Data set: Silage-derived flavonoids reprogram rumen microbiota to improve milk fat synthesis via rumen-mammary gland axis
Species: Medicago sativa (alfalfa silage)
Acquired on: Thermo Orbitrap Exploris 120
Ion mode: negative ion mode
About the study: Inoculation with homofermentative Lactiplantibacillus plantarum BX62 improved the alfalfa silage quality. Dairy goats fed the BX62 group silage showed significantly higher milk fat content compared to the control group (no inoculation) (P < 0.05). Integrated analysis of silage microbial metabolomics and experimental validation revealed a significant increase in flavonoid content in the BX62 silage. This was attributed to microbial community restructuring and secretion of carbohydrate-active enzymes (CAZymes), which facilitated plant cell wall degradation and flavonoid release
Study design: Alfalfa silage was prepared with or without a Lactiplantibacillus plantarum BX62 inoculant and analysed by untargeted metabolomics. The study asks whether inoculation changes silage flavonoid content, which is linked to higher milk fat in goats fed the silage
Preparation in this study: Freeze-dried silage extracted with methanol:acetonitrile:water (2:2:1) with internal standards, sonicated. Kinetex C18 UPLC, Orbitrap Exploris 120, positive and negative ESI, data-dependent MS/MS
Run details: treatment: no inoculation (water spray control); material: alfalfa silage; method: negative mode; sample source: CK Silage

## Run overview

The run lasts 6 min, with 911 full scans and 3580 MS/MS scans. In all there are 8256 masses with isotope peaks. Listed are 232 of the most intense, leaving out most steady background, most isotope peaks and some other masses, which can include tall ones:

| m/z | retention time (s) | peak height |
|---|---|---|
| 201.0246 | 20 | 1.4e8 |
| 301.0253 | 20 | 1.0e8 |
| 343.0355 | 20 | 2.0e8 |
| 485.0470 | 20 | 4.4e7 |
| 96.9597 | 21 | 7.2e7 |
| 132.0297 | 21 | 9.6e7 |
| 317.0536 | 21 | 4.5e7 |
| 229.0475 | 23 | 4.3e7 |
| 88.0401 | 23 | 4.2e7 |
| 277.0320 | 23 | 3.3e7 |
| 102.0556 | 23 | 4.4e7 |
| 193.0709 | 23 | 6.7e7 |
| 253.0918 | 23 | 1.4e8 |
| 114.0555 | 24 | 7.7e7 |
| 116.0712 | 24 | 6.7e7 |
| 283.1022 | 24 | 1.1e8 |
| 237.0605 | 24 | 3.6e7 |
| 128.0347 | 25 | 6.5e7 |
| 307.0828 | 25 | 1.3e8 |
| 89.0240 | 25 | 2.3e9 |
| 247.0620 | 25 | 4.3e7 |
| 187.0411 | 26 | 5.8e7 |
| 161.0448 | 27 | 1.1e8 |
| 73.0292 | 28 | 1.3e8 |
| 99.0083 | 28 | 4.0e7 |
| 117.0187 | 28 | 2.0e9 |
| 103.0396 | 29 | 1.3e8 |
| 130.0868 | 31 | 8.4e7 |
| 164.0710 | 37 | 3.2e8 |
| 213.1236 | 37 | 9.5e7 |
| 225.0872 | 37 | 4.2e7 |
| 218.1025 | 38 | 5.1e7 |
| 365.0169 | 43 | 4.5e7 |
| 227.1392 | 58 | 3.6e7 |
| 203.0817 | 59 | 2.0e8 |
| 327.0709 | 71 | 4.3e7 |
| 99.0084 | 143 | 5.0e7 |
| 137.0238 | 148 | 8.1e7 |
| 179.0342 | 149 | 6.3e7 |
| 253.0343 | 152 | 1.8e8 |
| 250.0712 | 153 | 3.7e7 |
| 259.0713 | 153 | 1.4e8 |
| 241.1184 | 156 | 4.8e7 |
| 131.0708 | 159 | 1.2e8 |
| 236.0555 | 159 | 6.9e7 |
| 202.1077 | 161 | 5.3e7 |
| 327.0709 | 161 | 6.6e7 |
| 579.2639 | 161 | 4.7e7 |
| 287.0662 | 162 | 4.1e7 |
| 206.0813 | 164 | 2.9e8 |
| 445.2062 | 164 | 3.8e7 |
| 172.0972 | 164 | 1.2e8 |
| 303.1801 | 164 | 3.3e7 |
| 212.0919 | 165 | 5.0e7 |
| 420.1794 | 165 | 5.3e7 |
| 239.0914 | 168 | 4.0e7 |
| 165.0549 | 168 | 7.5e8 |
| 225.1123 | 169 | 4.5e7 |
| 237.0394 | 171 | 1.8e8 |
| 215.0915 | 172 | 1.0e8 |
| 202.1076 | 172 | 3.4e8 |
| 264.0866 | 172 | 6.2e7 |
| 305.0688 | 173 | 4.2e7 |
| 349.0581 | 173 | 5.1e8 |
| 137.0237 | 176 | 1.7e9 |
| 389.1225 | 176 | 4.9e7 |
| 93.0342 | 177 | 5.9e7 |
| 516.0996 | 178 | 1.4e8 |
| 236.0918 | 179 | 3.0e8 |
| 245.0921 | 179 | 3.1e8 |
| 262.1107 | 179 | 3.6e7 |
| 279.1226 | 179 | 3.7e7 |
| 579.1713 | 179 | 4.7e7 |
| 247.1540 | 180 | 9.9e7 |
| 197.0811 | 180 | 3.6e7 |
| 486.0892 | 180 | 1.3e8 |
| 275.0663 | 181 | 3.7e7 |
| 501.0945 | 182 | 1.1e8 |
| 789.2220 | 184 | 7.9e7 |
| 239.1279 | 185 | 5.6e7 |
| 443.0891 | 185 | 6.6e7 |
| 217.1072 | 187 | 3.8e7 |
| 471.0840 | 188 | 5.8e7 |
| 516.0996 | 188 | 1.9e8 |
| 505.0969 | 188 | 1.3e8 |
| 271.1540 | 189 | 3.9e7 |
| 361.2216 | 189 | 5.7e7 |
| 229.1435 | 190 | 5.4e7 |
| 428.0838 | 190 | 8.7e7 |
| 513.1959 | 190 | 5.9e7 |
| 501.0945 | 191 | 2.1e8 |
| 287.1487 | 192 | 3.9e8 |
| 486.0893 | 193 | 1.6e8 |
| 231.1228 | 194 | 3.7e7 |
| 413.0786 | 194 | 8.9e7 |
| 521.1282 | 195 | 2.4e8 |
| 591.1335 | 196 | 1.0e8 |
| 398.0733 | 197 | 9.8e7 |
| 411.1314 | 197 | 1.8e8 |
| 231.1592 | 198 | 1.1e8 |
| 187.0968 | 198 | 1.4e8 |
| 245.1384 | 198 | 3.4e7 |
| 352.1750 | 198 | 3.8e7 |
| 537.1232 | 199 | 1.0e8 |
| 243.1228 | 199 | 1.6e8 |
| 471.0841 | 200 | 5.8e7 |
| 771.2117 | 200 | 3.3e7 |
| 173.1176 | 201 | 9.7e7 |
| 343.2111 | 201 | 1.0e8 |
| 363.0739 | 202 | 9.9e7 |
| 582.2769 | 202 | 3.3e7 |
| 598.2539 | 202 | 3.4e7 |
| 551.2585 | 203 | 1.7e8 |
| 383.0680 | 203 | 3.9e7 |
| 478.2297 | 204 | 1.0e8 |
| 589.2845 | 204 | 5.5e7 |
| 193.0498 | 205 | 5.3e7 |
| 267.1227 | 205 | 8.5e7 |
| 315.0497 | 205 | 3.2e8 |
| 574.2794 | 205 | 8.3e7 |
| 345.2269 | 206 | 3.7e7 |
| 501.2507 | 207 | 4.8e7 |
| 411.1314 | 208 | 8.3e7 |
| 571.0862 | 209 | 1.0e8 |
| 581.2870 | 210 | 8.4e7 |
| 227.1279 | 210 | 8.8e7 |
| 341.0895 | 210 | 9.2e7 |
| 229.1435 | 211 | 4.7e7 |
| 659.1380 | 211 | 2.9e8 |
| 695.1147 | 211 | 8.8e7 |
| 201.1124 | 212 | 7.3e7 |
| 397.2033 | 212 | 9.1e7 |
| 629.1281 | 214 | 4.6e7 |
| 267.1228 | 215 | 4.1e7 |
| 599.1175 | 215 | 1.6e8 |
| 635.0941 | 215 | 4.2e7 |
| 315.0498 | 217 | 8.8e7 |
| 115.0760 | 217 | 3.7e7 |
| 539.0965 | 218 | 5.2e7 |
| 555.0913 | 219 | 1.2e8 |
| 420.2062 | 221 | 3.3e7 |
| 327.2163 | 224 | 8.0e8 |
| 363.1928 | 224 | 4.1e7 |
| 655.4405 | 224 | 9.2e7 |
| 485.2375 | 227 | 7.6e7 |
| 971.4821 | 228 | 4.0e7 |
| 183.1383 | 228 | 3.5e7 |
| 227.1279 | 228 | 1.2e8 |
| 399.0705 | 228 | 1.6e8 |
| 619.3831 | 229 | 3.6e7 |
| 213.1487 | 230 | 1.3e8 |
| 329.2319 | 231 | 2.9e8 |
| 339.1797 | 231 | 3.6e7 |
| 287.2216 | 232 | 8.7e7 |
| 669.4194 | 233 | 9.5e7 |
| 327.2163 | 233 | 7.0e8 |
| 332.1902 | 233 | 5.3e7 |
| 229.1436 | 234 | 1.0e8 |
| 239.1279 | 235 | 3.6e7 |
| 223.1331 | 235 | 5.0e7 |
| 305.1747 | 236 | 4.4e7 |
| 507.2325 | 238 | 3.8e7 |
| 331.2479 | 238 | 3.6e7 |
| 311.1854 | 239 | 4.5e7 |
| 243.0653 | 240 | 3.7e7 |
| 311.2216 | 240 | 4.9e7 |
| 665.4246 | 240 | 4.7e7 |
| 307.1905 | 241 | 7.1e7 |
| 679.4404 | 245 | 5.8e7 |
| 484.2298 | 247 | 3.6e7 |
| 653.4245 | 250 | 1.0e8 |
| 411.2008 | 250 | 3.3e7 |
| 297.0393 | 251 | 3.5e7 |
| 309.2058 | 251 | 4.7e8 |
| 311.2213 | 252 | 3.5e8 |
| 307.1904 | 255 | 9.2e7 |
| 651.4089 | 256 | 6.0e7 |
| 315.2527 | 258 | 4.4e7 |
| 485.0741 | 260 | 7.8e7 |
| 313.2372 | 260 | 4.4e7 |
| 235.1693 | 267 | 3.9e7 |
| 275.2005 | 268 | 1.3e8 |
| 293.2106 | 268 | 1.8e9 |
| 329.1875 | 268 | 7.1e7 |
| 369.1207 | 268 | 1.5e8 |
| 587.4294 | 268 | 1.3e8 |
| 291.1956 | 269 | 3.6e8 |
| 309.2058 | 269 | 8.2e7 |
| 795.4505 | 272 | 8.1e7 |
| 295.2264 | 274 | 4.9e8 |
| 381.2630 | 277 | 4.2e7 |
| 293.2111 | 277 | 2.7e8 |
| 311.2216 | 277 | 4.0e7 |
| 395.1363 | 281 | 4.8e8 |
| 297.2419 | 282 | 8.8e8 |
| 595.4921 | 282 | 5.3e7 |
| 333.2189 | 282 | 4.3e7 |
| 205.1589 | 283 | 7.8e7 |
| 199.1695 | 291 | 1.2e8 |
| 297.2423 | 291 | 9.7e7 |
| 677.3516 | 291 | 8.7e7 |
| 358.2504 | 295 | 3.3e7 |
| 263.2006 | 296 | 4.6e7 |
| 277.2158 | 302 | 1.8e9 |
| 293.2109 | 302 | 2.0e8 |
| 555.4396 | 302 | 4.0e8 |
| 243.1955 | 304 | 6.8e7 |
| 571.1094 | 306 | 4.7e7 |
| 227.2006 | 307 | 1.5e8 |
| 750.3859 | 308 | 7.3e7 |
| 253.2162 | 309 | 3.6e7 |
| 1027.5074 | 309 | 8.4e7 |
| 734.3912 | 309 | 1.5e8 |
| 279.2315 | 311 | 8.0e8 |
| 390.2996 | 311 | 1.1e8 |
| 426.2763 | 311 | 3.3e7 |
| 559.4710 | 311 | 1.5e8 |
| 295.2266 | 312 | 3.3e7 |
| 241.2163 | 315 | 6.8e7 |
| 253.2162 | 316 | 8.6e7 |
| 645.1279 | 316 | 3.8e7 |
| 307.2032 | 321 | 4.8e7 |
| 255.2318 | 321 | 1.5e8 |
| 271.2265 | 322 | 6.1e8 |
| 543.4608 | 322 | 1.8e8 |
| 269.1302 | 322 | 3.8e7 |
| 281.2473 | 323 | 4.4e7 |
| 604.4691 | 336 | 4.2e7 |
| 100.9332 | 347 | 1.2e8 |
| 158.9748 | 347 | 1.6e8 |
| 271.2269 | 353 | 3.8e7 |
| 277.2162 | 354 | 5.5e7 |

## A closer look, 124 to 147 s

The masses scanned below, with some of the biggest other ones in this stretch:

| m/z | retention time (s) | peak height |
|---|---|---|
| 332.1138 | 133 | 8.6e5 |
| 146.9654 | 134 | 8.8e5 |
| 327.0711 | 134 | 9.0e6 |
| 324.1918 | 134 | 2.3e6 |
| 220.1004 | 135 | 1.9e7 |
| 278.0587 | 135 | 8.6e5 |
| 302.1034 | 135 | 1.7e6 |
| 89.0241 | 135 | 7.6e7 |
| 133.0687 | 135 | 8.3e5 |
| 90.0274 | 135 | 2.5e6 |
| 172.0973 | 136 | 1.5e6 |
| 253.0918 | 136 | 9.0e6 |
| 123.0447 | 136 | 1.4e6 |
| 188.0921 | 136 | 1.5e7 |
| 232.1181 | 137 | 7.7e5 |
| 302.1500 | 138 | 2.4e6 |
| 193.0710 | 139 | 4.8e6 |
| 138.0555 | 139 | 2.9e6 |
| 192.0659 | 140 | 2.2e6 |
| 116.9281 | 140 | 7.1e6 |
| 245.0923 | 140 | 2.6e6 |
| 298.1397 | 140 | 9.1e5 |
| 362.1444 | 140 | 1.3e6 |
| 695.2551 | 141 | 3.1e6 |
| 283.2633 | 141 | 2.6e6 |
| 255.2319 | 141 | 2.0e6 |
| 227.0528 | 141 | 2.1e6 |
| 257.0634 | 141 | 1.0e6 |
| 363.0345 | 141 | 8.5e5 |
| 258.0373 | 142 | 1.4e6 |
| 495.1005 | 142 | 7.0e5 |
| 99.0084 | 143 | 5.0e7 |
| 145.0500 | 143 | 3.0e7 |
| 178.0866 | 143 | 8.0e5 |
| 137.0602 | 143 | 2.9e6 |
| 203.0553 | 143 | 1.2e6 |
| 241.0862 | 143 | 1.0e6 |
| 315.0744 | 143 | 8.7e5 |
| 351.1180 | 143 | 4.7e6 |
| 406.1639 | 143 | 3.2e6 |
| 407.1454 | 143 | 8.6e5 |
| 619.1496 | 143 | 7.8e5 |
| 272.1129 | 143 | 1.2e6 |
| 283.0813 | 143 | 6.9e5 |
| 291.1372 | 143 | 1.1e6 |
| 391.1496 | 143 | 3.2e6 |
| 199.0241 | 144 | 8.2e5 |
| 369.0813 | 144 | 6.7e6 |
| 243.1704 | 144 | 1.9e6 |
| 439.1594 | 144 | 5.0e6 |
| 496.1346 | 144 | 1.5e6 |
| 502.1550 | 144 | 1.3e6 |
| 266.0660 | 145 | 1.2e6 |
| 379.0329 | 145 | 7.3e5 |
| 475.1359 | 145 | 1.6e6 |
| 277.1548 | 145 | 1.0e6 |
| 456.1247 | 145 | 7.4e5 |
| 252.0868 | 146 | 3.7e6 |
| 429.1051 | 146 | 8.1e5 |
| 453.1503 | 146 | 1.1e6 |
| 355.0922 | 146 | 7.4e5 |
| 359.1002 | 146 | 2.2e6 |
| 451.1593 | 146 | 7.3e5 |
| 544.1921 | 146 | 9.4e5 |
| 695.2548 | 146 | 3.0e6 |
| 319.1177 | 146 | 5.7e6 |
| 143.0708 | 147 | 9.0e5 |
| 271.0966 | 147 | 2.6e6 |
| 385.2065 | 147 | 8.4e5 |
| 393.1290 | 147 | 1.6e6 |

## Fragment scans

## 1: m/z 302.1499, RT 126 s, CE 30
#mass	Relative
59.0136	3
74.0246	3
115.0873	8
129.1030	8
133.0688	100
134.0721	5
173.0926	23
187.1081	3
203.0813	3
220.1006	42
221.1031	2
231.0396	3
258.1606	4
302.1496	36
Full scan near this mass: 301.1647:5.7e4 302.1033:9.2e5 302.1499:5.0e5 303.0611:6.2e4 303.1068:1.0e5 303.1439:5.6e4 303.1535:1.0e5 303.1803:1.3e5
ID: Composition C16H20N3O3-; not identified further. The spectrum may be mixed.

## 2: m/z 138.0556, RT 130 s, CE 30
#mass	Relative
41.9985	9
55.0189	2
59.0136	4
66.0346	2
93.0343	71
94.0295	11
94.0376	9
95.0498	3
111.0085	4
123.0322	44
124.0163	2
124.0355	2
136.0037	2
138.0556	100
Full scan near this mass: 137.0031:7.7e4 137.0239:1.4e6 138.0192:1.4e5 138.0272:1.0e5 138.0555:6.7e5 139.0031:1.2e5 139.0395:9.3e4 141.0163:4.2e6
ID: Ion C7H8NO2-, likely [M-H]- of C7H9NO2; structure open. Confidence 0.98.
Fragment ions: m/z 41.9985 CNO-; m/z 59.0136 C2H3O2-; m/z 93.0343 C6H5O-; m/z 94.0295 C5H4NO-; m/z 123.0322 C6H5NO2-•; m/z 138.0556 precursor

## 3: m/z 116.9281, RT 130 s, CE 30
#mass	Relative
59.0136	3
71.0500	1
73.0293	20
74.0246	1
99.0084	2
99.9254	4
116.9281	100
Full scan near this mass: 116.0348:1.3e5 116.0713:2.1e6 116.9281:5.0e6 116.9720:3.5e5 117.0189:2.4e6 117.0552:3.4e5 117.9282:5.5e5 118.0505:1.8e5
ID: Unknown.

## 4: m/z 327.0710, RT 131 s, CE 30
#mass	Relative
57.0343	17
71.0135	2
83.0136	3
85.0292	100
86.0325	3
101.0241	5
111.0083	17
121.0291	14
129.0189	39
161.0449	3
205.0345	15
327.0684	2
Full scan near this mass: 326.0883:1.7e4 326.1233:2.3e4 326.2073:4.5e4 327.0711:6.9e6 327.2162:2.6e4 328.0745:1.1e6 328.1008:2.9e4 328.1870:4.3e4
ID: Ion C14H15O9-, likely [M-H]- of C14H16O9; structure open. Confidence 0.99.
Fragment ions: m/z 57.0343 C3H5O-; m/z 85.0292 C4H5O2-; m/z 101.0241 C4H5O3-; m/z 111.0083 C5H3O3-; m/z 121.0291 C7H5O2-; m/z 129.0189 C5H5O4-; m/z 205.0345 C7H9O7-; m/z 327.0684 precursor

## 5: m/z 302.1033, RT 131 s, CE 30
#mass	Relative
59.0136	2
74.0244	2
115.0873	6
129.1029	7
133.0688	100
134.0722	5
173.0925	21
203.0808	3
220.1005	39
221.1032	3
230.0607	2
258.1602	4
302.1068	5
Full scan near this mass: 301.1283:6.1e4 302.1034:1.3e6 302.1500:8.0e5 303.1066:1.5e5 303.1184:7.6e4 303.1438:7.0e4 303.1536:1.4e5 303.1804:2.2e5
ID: Small ions: 173.0925 C7H13N2O3-, 129.1029 C6H13N2O-, 115.0873 C5H11N2O-.

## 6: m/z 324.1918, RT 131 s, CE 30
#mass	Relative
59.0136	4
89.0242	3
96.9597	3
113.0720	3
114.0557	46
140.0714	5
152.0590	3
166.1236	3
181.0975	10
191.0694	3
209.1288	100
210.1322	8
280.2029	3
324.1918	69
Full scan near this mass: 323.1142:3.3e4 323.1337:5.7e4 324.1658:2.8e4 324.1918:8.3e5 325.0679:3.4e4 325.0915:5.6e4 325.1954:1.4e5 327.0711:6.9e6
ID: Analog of Val-pro-pro (CC(C)C(N)C(=O)N1CCCC1C(=O)N1CCCC1C(=O)O); mass difference +14.0157, +CH2. 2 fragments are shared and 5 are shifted. So [M-H]- of C16H27N3O4. Suggests one more CH2 (methylated form or homolog). The scaffold is a hypothesis.
Fragment ions: m/z 114.0557 C5H8NO2-; m/z 140.0714 C7H10NO2-; m/z 166.1236 C10H16NO-; m/z 181.0975 C9H13N2O2-; m/z 209.1288 C11H17N2O2-; m/z 280.2029 C15H26N3O2-; m/z 324.1918 precursor

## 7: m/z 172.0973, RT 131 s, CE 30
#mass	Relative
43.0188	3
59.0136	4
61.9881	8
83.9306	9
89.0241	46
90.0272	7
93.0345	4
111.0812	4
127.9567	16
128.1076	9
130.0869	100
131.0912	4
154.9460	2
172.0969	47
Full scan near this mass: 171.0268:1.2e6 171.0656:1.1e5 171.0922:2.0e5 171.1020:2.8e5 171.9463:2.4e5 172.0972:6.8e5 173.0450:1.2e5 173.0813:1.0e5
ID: Ion C8H14NO3-, likely [M-H]- of C8H15NO3; structure open. Confidence 0.99.
Fragment ions: m/z 59.0136 C2H3O2-; m/z 89.0241 C3H5O3-; m/z 93.0345 C6H5O-; m/z 111.0812 C7H11O-; m/z 128.1076 C7H14NO-; m/z 130.0869 C6H12NO2-; m/z 172.0969 precursor

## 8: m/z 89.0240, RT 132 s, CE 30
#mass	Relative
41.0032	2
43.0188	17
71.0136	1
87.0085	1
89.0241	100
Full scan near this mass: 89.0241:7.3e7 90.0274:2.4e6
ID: Composition C3H5O3-; not identified further. Confidence 1.00.
Fragment ions: m/z 41.0032 C2HO-; m/z 43.0188 C2H3O-; m/z 71.0136 C3H3O2-; m/z 89.0241 precursor

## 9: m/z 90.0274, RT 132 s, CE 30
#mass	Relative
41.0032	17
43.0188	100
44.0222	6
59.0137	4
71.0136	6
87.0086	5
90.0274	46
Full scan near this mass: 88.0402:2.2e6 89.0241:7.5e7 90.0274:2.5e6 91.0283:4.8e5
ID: Composition C3H5O3-; not identified further. The selected precursor is its M+1 isotope peak. Confidence 0.98.

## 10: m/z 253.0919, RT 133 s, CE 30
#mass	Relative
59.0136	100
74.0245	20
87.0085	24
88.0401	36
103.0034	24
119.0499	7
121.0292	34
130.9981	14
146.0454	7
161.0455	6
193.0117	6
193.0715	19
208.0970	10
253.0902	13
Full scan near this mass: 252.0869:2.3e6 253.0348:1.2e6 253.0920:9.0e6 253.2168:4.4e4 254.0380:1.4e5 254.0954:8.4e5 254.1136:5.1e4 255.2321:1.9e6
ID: Composition C9H17O8-; not identified further. Confidence 1.00.
Fragment ions: m/z 59.0136 C2H3O2-; m/z 87.0085 C3H3O3-; m/z 103.0034 C3H3O4-; m/z 119.0499 C8H7O-; m/z 121.0292 C7H5O2-; m/z 130.9981 C4H3O5-; m/z 161.0455 C6H9O5-; m/z 193.0715 C7H13O6-; m/z 253.0902 precursor
Candidates for C7H14O6 [M+CH3COO]-, with the chance of each: Methyl beta-galactoside, COC1OC(CO)C(O)C(O)C1O 0.06; Quebrachitol, COC1C(O)C(O)C(O)C(O)C1O 0.05; other 0.89

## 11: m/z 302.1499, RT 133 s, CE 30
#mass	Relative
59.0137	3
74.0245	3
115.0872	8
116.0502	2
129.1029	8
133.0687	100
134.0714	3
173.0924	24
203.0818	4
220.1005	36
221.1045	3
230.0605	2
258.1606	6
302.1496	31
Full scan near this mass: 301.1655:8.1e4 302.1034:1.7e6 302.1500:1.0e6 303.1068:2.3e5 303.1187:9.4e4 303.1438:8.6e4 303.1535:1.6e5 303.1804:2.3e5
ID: Composition C16H20N3O3-; not identified further. Much of the strong signal is not assigned to this ion. The spectrum may be mixed.

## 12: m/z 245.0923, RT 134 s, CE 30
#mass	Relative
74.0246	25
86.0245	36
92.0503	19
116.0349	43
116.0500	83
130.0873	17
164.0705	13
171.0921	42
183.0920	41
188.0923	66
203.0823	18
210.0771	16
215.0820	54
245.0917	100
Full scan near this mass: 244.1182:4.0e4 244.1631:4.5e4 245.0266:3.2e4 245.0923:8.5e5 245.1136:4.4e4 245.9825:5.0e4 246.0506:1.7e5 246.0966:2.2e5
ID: Ion C13H13N2O3-, likely [M-H]- of C13H14N2O3; structure open. Confidence 0.80.
Fragment ions: m/z 74.0246 C2H4NO2-; m/z 86.0245 C3H4NO2-; m/z 92.0503 C6H6N-; m/z 116.0349 C4H6NO3-; m/z 116.0500 C8H6N-; m/z 164.0705 C9H10NO2-; m/z 171.0921 C11H11N2-; m/z 183.0920 C12H11N2-; m/z 203.0823 C11H11N2O2-; m/z 215.0820 C12H11N2O2-; m/z 245.0917 precursor
Candidates for C13H14N2O3 [M-H]-, with the chance of each: N-Acetyltryptophan, CC(=O)NC(Cc1c[nH]c2ccccc12)C(=O)O 0.26; O=C(O)C1Cc2c([nH]c3ccccc23)C(CO)N1 0.08; other 0.66

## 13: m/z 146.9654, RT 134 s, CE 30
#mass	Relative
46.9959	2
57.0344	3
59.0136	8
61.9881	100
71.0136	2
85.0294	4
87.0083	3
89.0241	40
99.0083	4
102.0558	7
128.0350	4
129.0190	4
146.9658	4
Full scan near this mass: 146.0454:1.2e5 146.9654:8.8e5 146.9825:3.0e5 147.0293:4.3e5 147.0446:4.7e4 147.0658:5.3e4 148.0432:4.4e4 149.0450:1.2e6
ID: Unassigned.

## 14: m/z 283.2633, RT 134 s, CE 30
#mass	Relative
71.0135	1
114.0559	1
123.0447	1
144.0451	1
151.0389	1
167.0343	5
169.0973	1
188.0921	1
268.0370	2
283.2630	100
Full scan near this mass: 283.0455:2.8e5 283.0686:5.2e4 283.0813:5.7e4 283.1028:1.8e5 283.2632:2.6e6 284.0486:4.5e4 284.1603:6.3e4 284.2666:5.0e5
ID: Composition C18H35O2-; not identified further. This scan alone may not settle the call.

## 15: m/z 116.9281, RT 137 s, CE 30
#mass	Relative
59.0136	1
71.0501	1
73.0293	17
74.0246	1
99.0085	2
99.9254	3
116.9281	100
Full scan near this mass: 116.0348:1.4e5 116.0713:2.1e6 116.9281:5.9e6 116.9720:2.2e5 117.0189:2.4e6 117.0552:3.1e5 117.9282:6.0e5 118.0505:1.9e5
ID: No confident match or formula.

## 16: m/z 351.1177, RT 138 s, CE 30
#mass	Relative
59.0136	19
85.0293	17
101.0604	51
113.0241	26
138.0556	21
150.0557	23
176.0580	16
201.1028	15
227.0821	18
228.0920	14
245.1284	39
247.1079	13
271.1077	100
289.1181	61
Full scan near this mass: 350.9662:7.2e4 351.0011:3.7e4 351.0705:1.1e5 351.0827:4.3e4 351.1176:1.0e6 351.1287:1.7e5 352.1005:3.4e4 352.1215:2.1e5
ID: Candidate ion formulas, none certain: C16H19N2O7-, score 0.23. Small ions: 138.0556 C7H8NO2-, 113.0241 C5H5O3-, 101.0604 C5H9O2-, 85.0293 C4H5O2-, 59.0136 C2H3O2-. Possible markers: 113.0241 (hexuronic acid or hexose fragment).

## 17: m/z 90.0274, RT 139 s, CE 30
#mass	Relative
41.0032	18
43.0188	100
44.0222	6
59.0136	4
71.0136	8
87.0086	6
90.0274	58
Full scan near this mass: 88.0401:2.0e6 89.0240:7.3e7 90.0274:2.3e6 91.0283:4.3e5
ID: Composition C3H5O3-; not identified further. The selected precursor is its M+1 isotope peak. Confidence 0.98.

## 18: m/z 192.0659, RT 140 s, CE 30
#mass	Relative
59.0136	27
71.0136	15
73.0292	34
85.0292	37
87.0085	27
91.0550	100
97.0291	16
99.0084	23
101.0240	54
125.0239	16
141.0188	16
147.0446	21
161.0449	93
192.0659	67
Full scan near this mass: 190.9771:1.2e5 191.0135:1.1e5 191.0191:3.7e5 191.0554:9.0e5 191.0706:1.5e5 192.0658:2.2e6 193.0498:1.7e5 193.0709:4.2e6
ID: Neutral losses: CH3NO to 147.0446. Small ions: 125.0239 C6H5O3-, 99.0084 C4H3O3-, 97.0291 C5H5O2-, 91.0550 C7H7-, 87.0085 C3H3O3-, 85.0292 C4H5O2-, 73.0292 C3H5O2-, 71.0136 C3H3O2-, 59.0136 C2H3O2-.

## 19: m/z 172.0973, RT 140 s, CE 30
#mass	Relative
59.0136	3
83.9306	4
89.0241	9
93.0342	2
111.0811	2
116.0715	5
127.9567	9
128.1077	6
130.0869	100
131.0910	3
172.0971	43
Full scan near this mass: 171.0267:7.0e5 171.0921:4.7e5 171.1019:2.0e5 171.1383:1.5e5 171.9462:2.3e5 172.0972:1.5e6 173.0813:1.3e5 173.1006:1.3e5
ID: Tentatively N-acetyl-l-leucine, CC(=O)NC(CC(C)C)C(=O)O or a related isomer (C8H15NO3, [M-H]-). Confidence 0.51. Likely class: Carboxylic acids and derivatives.
Fragment ions: m/z 89.0241 C3H5O3-; m/z 116.0715 C5H10NO2-; m/z 128.1077 C7H14NO-; m/z 130.0869 C6H12NO2-; m/z 172.0971 precursor

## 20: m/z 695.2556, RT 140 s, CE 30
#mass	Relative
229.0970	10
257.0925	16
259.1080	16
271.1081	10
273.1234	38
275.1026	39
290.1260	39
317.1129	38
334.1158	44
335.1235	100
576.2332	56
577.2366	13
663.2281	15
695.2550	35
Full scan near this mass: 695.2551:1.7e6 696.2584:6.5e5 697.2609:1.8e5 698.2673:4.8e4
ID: Neutral losses: CH4O to 663.2281.

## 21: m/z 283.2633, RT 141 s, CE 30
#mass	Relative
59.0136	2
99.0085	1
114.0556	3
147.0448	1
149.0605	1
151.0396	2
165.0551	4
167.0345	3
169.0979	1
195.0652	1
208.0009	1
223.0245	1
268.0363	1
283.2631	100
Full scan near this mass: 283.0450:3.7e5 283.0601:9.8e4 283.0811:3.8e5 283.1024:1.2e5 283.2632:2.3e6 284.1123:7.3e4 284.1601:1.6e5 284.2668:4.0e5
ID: Ion C18H35O2-, likely [M-H]- of C18H36O2; structure open.

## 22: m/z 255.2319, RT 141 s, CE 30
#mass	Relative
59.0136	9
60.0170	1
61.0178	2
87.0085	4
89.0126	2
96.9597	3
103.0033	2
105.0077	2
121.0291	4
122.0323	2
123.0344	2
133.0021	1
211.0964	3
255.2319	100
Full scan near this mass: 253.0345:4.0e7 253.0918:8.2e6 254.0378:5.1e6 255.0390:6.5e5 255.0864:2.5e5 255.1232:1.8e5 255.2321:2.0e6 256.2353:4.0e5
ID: Ion C16H31O2-, likely [M-H]- of C16H32O2; structure open.

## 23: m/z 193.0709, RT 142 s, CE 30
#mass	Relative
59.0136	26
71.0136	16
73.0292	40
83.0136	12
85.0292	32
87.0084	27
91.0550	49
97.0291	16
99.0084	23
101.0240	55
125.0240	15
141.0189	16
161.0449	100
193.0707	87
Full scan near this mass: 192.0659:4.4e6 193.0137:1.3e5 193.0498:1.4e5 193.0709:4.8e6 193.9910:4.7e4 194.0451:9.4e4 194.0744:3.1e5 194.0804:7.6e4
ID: Likely Quebrachitol, COC1C(O)C(O)C(O)C(O)C1O or a close isomer (C7H14O6, [M-H]-). Confidence 0.77. Likely class: Organooxygen compounds.
Fragment ions: m/z 59.0136 C2H3O2-; m/z 71.0136 C3H3O2-; m/z 73.0292 C3H5O2-; m/z 83.0136 C4H3O2-; m/z 85.0292 C4H5O2-; m/z 87.0084 C3H3O3-; m/z 97.0291 C5H5O2-; m/z 99.0084 C4H3O3-; m/z 101.0240 C4H5O3-; m/z 125.0240 C6H5O3-; m/z 141.0189 C6H5O4-; m/z 161.0449 C6H9O5-; m/z 193.0707 precursor

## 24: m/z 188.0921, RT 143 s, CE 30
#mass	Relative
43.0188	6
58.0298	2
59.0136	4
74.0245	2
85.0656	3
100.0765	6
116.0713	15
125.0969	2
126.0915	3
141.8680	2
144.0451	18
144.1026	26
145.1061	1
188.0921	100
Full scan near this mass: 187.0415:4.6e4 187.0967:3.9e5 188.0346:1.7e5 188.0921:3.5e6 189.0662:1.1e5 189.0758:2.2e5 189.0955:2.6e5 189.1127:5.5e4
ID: Composition C8H14NO4-; not identified further. Confidence 1.00. Likely class: Carboxylic acids and derivatives.
Fragment ions: m/z 43.0188 C2H3O-; m/z 58.0298 C2H4NO-; m/z 59.0136 C2H3O2-; m/z 74.0245 C2H4NO2-; m/z 85.0656 C5H9O-; m/z 100.0765 C5H10NO-; m/z 116.0713 C5H10NO2-; m/z 126.0915 C7H12NO-; m/z 144.1026 C7H14NO2-; m/z 188.0921 precursor

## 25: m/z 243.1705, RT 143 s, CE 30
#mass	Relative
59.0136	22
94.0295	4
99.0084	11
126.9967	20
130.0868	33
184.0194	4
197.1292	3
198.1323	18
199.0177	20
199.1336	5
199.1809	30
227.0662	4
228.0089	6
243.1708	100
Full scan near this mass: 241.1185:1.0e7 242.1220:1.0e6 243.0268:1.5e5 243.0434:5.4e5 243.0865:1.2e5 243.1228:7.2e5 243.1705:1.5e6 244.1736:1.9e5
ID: Ion C12H23N2O3-, likely [M-H]- of C12H24N2O3; structure open. Confidence 1.00. Likely class: Carboxylic acids and derivatives.
Fragment ions: m/z 59.0136 C2H3O2-; m/z 94.0295 C5H4NO-; m/z 99.0084 C4H3O3-; m/z 130.0868 C6H12NO2-; m/z 197.1292 C10H17N2O2-; m/z 199.1809 C11H23N2O-; m/z 243.1708 precursor

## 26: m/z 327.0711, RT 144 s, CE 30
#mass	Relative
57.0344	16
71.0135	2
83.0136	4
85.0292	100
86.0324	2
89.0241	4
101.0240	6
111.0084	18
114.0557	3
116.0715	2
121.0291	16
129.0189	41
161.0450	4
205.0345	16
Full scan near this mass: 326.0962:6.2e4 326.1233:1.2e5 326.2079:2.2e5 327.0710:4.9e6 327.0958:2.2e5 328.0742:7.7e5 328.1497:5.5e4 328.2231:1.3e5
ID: Ion C14H15O9-, likely [M-H]- of C14H16O9; structure open. Confidence 0.99.
Fragment ions: m/z 57.0344 C3H5O-; m/z 85.0292 C4H5O2-; m/z 89.0241 C3H5O3-; m/z 101.0240 C4H5O3-; m/z 111.0084 C5H3O3-; m/z 121.0291 C7H5O2-; m/z 129.0189 C5H5O4-; m/z 205.0345 C7H9O7-

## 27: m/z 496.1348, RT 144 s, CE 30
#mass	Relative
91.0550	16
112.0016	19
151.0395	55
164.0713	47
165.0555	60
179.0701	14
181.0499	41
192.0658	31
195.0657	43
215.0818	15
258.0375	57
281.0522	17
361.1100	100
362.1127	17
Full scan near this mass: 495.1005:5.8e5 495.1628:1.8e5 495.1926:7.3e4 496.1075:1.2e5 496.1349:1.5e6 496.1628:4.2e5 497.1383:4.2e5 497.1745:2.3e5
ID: Small ions: 91.0550 C7H7-.

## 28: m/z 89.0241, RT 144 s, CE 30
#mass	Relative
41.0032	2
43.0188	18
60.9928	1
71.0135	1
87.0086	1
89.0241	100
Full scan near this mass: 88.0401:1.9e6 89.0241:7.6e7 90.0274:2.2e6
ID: Composition C3H5O3-; not identified further. Confidence 1.00.
Fragment ions: m/z 41.0032 C2HO-; m/z 43.0188 C2H3O-; m/z 71.0135 C3H3O2-; m/z 89.0241 precursor

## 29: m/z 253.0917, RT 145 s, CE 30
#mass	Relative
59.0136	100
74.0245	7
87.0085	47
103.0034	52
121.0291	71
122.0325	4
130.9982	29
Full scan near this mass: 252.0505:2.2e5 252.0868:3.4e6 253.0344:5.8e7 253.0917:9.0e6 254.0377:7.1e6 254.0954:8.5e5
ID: Composition C9H17O8-; not identified further. Confidence 0.99.
Fragment ions: m/z 59.0136 C2H3O2-; m/z 87.0085 C3H3O3-; m/z 103.0034 C3H3O4-; m/z 121.0291 C7H5O2-; m/z 130.9982 C4H3O5-
Candidates for C7H14O6 [M+CH3COO]-, with the chance of each: Quebrachitol, COC1C(O)C(O)C(O)C(O)C1O 0.10; Methyl beta-galactoside, COC1OC(CO)C(O)C(O)C1O 0.04; other 0.86

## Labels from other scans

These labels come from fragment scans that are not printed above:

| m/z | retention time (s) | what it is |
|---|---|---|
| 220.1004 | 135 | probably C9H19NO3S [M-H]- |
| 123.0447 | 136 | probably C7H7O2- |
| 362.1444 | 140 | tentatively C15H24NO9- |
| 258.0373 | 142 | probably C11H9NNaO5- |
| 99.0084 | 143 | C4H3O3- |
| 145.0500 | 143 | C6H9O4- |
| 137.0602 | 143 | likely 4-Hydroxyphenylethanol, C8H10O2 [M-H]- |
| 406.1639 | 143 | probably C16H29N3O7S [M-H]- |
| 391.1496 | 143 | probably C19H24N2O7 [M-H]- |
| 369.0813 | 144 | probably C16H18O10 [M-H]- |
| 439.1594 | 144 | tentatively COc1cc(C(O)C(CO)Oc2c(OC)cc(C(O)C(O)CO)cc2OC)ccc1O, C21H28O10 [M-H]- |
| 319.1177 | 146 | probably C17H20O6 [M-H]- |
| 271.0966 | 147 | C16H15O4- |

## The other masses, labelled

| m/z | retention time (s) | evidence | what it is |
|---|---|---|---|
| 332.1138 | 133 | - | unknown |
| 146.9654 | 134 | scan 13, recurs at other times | unknown (perhaps background, or a peak's tail) |
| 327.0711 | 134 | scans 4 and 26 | probably C14H16O9 [M-H]- |
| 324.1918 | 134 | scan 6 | probably C16H27N3O4 [M-H]- |
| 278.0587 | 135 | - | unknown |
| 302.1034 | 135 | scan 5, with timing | probably [M-H+CH3COONa]- of the molecule that gives 220.1004 (C9H19NO3S) |
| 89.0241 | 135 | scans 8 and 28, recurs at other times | C3H5O3- (perhaps background, or a peak's tail) |
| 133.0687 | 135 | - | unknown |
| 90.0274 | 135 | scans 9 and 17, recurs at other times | perhaps an isotope peak of C3H5O3- (perhaps background, or a peak's tail) |
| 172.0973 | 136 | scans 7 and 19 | tentatively N-acetyl-l-leucine or an isomer, C8H15NO3 [M-H]- |
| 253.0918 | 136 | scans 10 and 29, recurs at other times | C9H17O8- (perhaps background, or a peak's tail) |
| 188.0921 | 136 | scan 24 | C8H14NO4- |
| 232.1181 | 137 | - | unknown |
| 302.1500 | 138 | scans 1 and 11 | probably C16H20N3O3- (the spectrum may be mixed) |
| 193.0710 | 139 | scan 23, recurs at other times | likely Quebrachitol or an isomer, C7H14O6 [M-H]- (perhaps background, or a peak's tail) |
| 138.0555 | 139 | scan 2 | probably C7H9NO2 [M-H]- |
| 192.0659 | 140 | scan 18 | unknown |
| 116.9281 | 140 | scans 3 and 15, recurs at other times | unknown (perhaps background, or a peak's tail) |
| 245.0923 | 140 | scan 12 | probably C13H14N2O3 [M-H]- |
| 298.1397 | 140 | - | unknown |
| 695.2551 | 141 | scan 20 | unknown |
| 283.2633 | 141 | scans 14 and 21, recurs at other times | probably C18H36O2 [M-H]- (perhaps background, or a peak's tail) |
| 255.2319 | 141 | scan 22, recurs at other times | probably C16H32O2 [M-H]- (perhaps background, or a peak's tail) |
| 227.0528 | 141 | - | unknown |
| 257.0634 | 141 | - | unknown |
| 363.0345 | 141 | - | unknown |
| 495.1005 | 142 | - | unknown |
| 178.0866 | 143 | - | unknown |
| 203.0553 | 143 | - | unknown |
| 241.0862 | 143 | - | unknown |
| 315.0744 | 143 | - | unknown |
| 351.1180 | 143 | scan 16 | unknown |
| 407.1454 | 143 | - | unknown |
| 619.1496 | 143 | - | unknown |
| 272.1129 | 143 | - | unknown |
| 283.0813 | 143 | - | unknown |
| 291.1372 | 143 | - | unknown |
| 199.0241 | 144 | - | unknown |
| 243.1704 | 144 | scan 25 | probably C12H24N2O3 [M-H]- |
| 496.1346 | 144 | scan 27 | unknown |
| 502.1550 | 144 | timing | probably [M+NO3]- of the molecule that gives 439.1594 (C21H28O10) |
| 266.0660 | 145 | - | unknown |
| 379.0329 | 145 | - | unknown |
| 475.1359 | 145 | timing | probably [M+Cl]- of the molecule that gives 439.1594 (C21H28O10) |
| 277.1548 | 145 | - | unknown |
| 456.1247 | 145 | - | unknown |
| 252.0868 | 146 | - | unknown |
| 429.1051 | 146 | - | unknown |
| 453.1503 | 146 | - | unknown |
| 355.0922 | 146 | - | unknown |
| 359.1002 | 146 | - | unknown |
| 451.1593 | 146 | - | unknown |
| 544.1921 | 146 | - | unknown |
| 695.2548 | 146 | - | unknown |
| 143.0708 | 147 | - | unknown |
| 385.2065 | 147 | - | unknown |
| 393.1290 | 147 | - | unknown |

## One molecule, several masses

- At 135 s, 2 masses probably come from one molecule, C9H19NO3S: 220.1004 [M-H]- and 302.1034 [M-H+CH3COONa]-.
- At 144 s, 3 masses probably come from one molecule, tentatively COc1cc(C(O)C(CO)Oc2c(OC)cc(C(O)C(O)CO)cc2OC)ccc1O (C21H28O10): 439.1594 [M-H]-, 475.1359 [M+Cl]- and 502.1550 [M+NO3]-.